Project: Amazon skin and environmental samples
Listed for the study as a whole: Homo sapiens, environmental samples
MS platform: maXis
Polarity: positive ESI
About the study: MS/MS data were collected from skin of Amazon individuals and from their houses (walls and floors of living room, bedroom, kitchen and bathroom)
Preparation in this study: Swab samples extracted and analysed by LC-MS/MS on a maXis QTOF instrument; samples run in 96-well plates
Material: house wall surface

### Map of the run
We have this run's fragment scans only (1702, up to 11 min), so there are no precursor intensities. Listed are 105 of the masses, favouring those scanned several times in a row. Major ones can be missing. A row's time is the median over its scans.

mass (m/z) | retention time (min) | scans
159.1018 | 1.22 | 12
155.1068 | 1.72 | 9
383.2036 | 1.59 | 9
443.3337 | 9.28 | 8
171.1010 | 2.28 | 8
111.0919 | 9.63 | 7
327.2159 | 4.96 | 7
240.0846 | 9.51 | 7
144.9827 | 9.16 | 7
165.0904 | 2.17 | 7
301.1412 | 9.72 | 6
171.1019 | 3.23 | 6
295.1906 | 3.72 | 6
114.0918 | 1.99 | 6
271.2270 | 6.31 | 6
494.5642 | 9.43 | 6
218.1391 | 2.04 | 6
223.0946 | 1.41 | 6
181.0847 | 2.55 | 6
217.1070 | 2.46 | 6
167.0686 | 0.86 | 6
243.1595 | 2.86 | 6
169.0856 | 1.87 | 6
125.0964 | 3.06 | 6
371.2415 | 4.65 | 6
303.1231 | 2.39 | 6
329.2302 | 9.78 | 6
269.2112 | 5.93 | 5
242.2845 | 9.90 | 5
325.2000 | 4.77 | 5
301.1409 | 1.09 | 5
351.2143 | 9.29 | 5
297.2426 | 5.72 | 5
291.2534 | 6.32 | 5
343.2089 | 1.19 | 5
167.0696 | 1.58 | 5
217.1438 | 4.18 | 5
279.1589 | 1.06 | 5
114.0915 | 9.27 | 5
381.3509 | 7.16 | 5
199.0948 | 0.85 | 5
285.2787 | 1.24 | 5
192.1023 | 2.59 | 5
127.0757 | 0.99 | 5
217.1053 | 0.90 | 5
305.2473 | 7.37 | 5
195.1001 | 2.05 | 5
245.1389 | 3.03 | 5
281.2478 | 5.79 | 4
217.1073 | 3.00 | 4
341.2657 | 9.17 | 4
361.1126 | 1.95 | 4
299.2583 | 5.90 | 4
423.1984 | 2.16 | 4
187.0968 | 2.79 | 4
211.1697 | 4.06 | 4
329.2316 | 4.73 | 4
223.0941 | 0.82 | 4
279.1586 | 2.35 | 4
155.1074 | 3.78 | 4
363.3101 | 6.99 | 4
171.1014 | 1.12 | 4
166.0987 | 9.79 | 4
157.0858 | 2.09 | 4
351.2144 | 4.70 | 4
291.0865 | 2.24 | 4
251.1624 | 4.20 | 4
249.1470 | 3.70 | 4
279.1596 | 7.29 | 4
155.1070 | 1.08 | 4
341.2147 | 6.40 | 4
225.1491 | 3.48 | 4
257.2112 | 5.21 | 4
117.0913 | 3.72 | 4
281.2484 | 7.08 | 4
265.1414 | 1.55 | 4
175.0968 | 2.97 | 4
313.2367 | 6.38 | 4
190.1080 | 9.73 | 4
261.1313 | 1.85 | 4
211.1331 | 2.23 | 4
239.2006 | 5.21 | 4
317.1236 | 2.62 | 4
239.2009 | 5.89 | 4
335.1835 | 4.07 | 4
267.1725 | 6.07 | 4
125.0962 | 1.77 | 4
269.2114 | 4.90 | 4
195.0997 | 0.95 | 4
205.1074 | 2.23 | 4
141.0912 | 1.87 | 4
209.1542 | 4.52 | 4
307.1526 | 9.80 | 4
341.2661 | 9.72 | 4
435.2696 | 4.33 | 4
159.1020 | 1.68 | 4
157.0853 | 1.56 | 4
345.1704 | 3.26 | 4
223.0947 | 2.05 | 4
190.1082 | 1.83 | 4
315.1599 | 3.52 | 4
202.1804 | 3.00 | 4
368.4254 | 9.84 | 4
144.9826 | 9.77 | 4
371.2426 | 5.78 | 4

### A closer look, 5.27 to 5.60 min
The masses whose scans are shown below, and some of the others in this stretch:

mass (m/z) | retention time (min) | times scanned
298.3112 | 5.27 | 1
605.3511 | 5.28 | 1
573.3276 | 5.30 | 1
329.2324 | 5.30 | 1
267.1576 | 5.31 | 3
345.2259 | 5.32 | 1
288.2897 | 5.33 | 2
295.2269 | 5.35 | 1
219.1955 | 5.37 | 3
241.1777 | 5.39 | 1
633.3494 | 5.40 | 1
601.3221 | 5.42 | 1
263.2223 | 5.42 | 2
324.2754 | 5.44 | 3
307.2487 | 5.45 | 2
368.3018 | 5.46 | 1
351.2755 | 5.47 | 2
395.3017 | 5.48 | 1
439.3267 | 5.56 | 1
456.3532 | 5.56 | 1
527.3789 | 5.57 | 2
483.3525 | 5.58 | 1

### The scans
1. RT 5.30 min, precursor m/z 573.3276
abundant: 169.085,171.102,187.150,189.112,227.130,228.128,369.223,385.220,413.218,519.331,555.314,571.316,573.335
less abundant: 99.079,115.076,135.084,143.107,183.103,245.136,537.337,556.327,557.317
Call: Losses from the precursor: H2O to 555.314.

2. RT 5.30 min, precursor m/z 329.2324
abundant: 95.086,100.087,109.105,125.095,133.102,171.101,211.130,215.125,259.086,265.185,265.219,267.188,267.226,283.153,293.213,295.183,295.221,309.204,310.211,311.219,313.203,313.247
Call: Best ion formula, uncertain: C18H33O5+. A better scan would help confirm this. Some main peaks are unassigned, so the spectrum may be mixed.

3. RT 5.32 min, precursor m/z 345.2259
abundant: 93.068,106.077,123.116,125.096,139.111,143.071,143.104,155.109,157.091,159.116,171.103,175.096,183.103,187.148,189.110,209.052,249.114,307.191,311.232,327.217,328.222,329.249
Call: By mass alone: 159.116 C12H15+, 143.071 C7H11O3+, 123.116 C9H15+.

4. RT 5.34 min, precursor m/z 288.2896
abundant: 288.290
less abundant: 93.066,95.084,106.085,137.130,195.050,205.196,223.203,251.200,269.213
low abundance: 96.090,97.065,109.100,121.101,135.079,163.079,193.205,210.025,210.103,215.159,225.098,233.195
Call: Best ion formula, uncertain: C17H38NO2+.

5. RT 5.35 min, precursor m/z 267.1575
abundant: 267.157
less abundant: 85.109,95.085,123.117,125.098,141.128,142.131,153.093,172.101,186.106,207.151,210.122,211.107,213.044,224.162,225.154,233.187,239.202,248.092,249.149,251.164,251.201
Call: Best ion formula, uncertain: C13H24NaO4+. The call may need more than this one scan.

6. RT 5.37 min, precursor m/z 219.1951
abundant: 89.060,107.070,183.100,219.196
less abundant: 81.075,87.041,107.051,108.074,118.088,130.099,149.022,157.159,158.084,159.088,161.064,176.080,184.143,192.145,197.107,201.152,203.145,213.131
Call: Best ion formula, uncertain: C12H27O3+. Some main peaks are unassigned, so the spectrum may be mixed.

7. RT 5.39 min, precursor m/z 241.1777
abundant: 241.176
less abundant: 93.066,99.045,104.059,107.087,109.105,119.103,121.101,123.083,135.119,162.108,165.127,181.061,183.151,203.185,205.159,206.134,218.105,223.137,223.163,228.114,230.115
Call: Best ion formula, uncertain: C12H26NaO3+.

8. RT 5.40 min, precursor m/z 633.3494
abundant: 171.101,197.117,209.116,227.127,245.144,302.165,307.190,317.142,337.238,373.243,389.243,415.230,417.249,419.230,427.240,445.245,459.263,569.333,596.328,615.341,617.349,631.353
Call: Losses from the precursor: H2O to 615.341, CH2O2 + H2O to 569.333.

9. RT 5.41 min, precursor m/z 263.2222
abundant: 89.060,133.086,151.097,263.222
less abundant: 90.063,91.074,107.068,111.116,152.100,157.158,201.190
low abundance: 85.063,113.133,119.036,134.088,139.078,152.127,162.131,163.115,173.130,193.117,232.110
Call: C14H31O4+; most likely C14H30O4 as [M+H]+. No structure assigned. (p = 0.96). Likely class: Organooxygen compounds.
Candidates for C14H30O4 [M+H]+, with the chance of each:
- 2-[2-(2-octoxyethoxy)ethoxy]ethanol, CCCCCCCCOCCOCCOCCO 0.50
- 2-[2-[2-(2-ethylhexoxy)ethoxy]ethoxy]ethanol, CCCCC(CC)COCCOCCOCCO 0.04
- something else 0.46
Peak formulas, by exact mass:
- 111.116 C8H15+
- 113.133 C8H17+
- 151.097 C6H15O4+
- 157.158 C10H21O+
- 263.222 C14H31O4+ (precursor)

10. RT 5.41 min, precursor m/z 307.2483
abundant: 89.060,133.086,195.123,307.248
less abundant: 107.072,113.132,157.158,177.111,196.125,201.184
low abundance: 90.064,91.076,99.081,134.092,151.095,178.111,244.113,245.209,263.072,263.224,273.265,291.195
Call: Tentatively CCCCCCCCOCCOCCOCCOCCO (C16H34O5, [M+H]+). (p = 0.56). Likely class: Organooxygen compounds.
Candidates for C16H34O5 [M+H]+, with the chance of each:
- CCCCCCCCOCCOCCOCCOCCO 0.56
- something else 0.44
Peak formulas, by exact mass:
- 89.060 C4H9O2+
- 91.076 C4H11O2+
- 99.081 C6H11O+
- 113.132 C8H17+
- 133.086 C6H13O3+
- 157.158 C10H21O+
- 195.123 C8H19O5+
- 201.184 C12H25O2+
- 307.248 C16H35O5+ (precursor)

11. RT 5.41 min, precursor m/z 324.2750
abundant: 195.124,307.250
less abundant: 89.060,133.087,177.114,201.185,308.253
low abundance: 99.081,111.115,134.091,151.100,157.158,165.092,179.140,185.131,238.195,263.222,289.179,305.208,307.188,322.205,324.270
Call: Comes out with scan 10, and together they fit one molecule, C16H34O5, as [M+H]+ there and [M+NH4]+ here. The ion is then C16H38NO5+.
Candidates for C16H34O5 [M+NH4]+, with the chance of each:
- CCCCCCCCOCCOCCOCCOCCO 0.47
- 2-[2-[2-[2-(6-methylheptoxy)ethoxy]ethoxy]ethoxy]ethanol, CC(C)CCCCCOCCOCCOCCOCCO 0.11
- 2-[2-[2-[2-(5-methylheptoxy)ethoxy]ethoxy]ethoxy]ethanol, CCC(C)CCCCOCCOCCOCCOCCO 0.09
- 2-[2-[2-[2-(3-methylheptoxy)ethoxy]ethoxy]ethoxy]ethanol, CCCCC(C)CCOCCOCCOCCOCCO 0.06
- something else 0.27
Peak formulas, by exact mass:
- 89.060 C4H9O2+
- 133.087 C6H13O3+
- 195.124 C8H19O5+
- 263.222 C14H31O4+ loss of C2H7NO
- 307.250 C16H35O5+ loss of NH3

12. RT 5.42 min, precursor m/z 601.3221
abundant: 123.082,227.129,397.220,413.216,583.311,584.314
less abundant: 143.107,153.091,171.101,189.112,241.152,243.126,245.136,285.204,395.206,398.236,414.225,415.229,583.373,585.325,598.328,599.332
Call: Losses from the precursor: H2O to 583.311.

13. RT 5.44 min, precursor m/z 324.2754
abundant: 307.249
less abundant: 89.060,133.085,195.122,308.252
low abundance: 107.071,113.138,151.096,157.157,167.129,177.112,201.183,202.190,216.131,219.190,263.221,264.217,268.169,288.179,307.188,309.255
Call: Appears at about the same time as scan 10, and the two masses fit one molecule, C16H34O5, as [M+H]+ there and [M+NH4]+ here. The ion is then C16H38NO5+.
Candidates for C16H34O5 [M+NH4]+, with the chance of each:
- CCCCCCCCOCCOCCOCCOCCO 0.47
- 2-[2-[2-[2-(6-methylheptoxy)ethoxy]ethoxy]ethoxy]ethanol, CC(C)CCCCCOCCOCCOCCOCCO 0.11
- 2-[2-[2-[2-(5-methylheptoxy)ethoxy]ethoxy]ethoxy]ethanol, CCC(C)CCCCOCCOCCOCCOCCO 0.09
- 2-[2-[2-[2-(3-methylheptoxy)ethoxy]ethoxy]ethoxy]ethanol, CCCCC(C)CCOCCOCCOCCOCCO 0.06
- something else 0.27
Peak formulas, by exact mass:
- 89.060 C4H9O2+
- 177.112 C8H17O4+
- 195.122 C8H19O5+
- 307.249 C16H35O5+ loss of NH3

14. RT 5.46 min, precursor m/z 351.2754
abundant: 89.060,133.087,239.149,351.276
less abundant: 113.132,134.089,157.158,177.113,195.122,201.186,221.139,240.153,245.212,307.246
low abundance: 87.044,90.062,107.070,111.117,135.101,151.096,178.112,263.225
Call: C18H39O6+; most likely C18H38O6 as [M+H]+. No structure assigned. (p = 0.99).
Candidates for C18H38O6 [M+H]+, with the chance of each:
- 3,6,9,12,15-Pentaoxatricosan-1-ol, CCCCCCCCOCCOCCOCCOCCOCCO 0.27
- something else 0.73
Peak formulas, by exact mass:
- 87.044 C4H7O2+
- 89.060 C4H9O2+
- 107.070 C4H11O3+
- 111.117 C8H15+
- 113.132 C8H17+
- 133.087 C6H13O3+
- 135.101 C6H15O3+
- 151.096 C6H15O4+
- 157.158 C10H21O+
- 177.113 C8H17O4+
- 195.122 C8H19O5+
- 201.186 C12H25O2+
- 221.139 C10H21O5+
- 239.149 C10H23O6+
- 245.212 C14H29O3+
- 307.246 C16H35O5+ loss of C2H4O
- 351.276 C18H39O6+ (precursor)

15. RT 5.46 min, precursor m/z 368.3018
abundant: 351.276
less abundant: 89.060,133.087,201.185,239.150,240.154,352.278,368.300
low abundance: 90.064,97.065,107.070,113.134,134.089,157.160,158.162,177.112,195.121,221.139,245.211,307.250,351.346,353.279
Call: Comes out with scan 14, and together they fit one molecule, C18H38O6, as [M+H]+ there and [M+NH4]+ here. That would make the ion C18H42NO6+.
Candidates for C18H38O6 [M+NH4]+, with the chance of each:
- 3,6,9,12,15-Pentaoxatricosan-1-ol, CCCCCCCCOCCOCCOCCOCCOCCO 0.27
- CCC(C)CCCCOCCOCCOCCOCCOCCO 0.08
- CC(C)CCCCCOCCOCCOCCOCCOCCO 0.05
- CCCCC(C)CCOCCOCCOCCOCCOCCO 0.04
- something else 0.56
Peak formulas, by exact mass:
- 89.060 C4H9O2+
- 133.087 C6H13O3+
- 177.112 C8H17O4+
- 201.185 C12H25O2+
- 239.150 C10H23O6+
- 351.276 C18H39O6+ loss of NH3
- 368.300 C18H42NO6+ (precursor)

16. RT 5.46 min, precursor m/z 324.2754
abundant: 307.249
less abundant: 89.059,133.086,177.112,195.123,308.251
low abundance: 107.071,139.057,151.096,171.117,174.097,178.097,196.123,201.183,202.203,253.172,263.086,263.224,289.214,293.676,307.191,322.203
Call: Comes out with scan 10, and together they fit one molecule, C16H34O5, as [M+H]+ there and [M+NH4]+ here. So this ion is probably C16H38NO5+.
Candidates for C16H34O5 [M+NH4]+, with the chance of each:
- CCCCCCCCOCCOCCOCCOCCO 0.47
- 2-[2-[2-[2-(6-methylheptoxy)ethoxy]ethoxy]ethoxy]ethanol, CC(C)CCCCCOCCOCCOCCOCCO 0.11
- 2-[2-[2-[2-(5-methylheptoxy)ethoxy]ethoxy]ethoxy]ethanol, CCC(C)CCCCOCCOCCOCCOCCO 0.09
- 2-[2-[2-[2-(3-methylheptoxy)ethoxy]ethoxy]ethoxy]ethanol, CCCCC(C)CCOCCOCCOCCOCCO 0.06
- something else 0.27
Peak formulas, by exact mass:
- 89.059 C4H9O2+
- 133.086 C6H13O3+
- 177.112 C8H17O4+
- 195.123 C8H19O5+
- 307.249 C16H35O5+ loss of NH3

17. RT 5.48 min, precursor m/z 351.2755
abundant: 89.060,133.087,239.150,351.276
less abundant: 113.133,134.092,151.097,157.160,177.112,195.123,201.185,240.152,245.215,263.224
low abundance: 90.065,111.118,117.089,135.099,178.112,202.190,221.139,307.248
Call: C18H39O6+; most likely C18H38O6 as [M+H]+. No structure assigned. (p = 0.99).
Candidates for C18H38O6 [M+H]+, with the chance of each:
- 3,6,9,12,15-Pentaoxatricosan-1-ol, CCCCCCCCOCCOCCOCCOCCOCCO 0.27
- something else 0.73
Peak formulas, by exact mass:
- 89.060 C4H9O2+
- 113.133 C8H17+
- 133.087 C6H13O3+
- 151.097 C6H15O4+
- 157.160 C10H21O+
- 177.112 C8H17O4+
- 195.123 C8H19O5+
- 201.185 C12H25O2+
- 221.139 C10H21O5+
- 239.150 C10H23O6+
- 307.248 C16H35O5+ loss of C2H4O
- 351.276 C18H39O6+ (precursor)

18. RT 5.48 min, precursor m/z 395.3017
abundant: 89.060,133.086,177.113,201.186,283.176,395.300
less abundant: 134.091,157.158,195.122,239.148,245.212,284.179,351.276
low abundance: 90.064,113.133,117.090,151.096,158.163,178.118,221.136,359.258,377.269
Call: C20H43O7+; most likely C20H42O7 as [M+H]+. No structure assigned. (p = 0.99). Likely class: Organooxygen compounds.
Candidates for C20H42O7 [M+H]+, with the chance of each:
- CCCCCCCCOCCOCCOCCOCCOCCOCCO 0.27
- something else 0.73
Peak formulas, by exact mass:
- 89.060 C4H9O2+
- 113.133 C8H17+
- 117.090 C6H13O2+
- 133.086 C6H13O3+
- 151.096 C6H15O4+
- 157.158 C10H21O+
- 177.113 C8H17O4+
- 195.122 C8H19O5+
- 201.186 C12H25O2+
- 239.148 C10H23O6+
- 245.212 C14H29O3+
- 283.176 C12H27O7+
- 351.276 C18H39O6+ loss of C2H4O
- 395.300 C20H43O7+ (precursor)

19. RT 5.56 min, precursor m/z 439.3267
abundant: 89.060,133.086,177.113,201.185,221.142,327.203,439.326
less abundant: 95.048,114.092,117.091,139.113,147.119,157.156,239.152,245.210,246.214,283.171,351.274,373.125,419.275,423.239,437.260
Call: Best ion formula, uncertain: C22H47O8+. (p = 0.57).
Candidates for C22H46O8 [M+H]+, with the chance of each:
- CCCCCCCCOCCOCCOCCOCCOCCOCCOCCO 0.15
- CCCCCCCCC(O)COCCOCCOCCOCCOCCOCCO 0.10
- CCCCCCCCCCCC(OO)OCCOCCOCCOCCOCCO 0.03
- something else 0.72
Peak formulas, by exact mass:
- 89.060 C4H9O2+
- 95.048 C6H7O+
- 117.091 C6H13O2+
- 133.086 C6H13O3+
- 177.113 C8H17O4+
- 201.185 C12H25O2+
- 245.210 C14H29O3+
- 327.203 C14H31O8+
- 351.274 C18H39O6+ loss of C4H8O2
- 439.326 C22H47O8+ (precursor)

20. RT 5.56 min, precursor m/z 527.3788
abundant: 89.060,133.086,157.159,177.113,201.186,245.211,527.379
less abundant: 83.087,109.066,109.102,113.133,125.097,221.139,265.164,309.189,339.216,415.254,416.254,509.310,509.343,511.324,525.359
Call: C26H55O10+; most likely C26H54O10 as [M+H]+. No structure assigned. (p = 0.94).
Candidates for C26H54O10 [M+H]+, with the chance of each:
- CCCCCCCCOCCOCCOCCOCCOCCOCCOCCOCCOCCO 0.15
- something else 0.85
Peak formulas, by exact mass:
- 89.060 C4H9O2+
- 109.102 C8H13+
- 113.133 C8H17+
- 125.097 C8H13O+
- 133.086 C6H13O3+
- 157.159 C10H21O+
- 177.113 C8H17O4+
- 201.186 C12H25O2+
- 221.139 C10H21O5+
- 245.211 C14H29O3+
- 265.164 C12H25O6+
- 309.189 C14H29O7+
- 415.254 C18H39O10+
- 527.379 C26H55O10+ (precursor)

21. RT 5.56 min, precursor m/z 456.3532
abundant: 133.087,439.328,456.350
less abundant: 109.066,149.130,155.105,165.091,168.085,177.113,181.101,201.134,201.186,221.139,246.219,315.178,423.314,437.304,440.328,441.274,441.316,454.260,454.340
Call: The ion is C22H50NO8+. A better scan would help confirm this.

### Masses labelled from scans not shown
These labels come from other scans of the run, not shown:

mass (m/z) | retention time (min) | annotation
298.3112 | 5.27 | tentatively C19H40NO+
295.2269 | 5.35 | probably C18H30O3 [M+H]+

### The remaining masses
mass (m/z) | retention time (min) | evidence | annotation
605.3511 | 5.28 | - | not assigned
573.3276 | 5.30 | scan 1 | not assigned
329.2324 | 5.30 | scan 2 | tentatively C18H33O5+ (the spectrum may be mixed)
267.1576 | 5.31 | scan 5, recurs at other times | tentatively C13H24NaO4+ (perhaps background, or a peak's tail)
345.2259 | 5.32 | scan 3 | not assigned
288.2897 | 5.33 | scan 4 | tentatively C17H38NO2+
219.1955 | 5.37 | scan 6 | tentatively C12H27O3+ (the spectrum may be mixed), in a PEG-type series, so probably a contaminant
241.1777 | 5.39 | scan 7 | tentatively C12H26NaO3+
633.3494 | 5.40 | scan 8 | not assigned
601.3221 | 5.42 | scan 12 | not assigned
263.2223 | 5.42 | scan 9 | probably C14H30O4 [M+H]+, in a PEG-type series, so probably a contaminant
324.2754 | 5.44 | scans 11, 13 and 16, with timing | probably [M+NH4]+ of the molecule that gives 307.2487 (tentatively CCCCCCCCOCCOCCOCCOCCO), usually a lab contaminant
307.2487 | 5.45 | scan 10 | tentatively CCCCCCCCOCCOCCOCCOCCO, C16H34O5 [M+H]+, usually a lab contaminant
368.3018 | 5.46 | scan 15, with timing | probably [M+NH4]+ of the molecule that gives 351.2755 (C18H38O6), in a PEG-type series, so probably a contaminant
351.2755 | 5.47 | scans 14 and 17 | probably C18H38O6 [M+H]+, in a PEG-type series, so probably a contaminant
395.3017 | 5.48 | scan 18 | probably C20H42O7 [M+H]+, in a PEG-type series, so probably a contaminant
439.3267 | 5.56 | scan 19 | tentatively C22H47O8+, in a PEG-type series, so probably a contaminant
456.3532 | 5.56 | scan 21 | probably C22H50NO8+
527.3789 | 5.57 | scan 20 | probably C26H54O10 [M+H]+, in a PEG-type series, so probably a contaminant
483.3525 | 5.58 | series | probably an ethoxylated polymer, in a series with steps of C2H4O

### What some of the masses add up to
- At 5.45 min, 2 masses probably come from one molecule, tentatively CCCCCCCCOCCOCCOCCOCCO (C16H34O5), usually a lab contaminant: 307.2487 [M+H]+ and 324.2754 [M+NH4]+.
- At 5.47 min, 2 masses probably come from one molecule, C18H38O6, in a PEG-type series, so probably a contaminant: 351.2755 [M+H]+ and 368.3018 [M+NH4]+.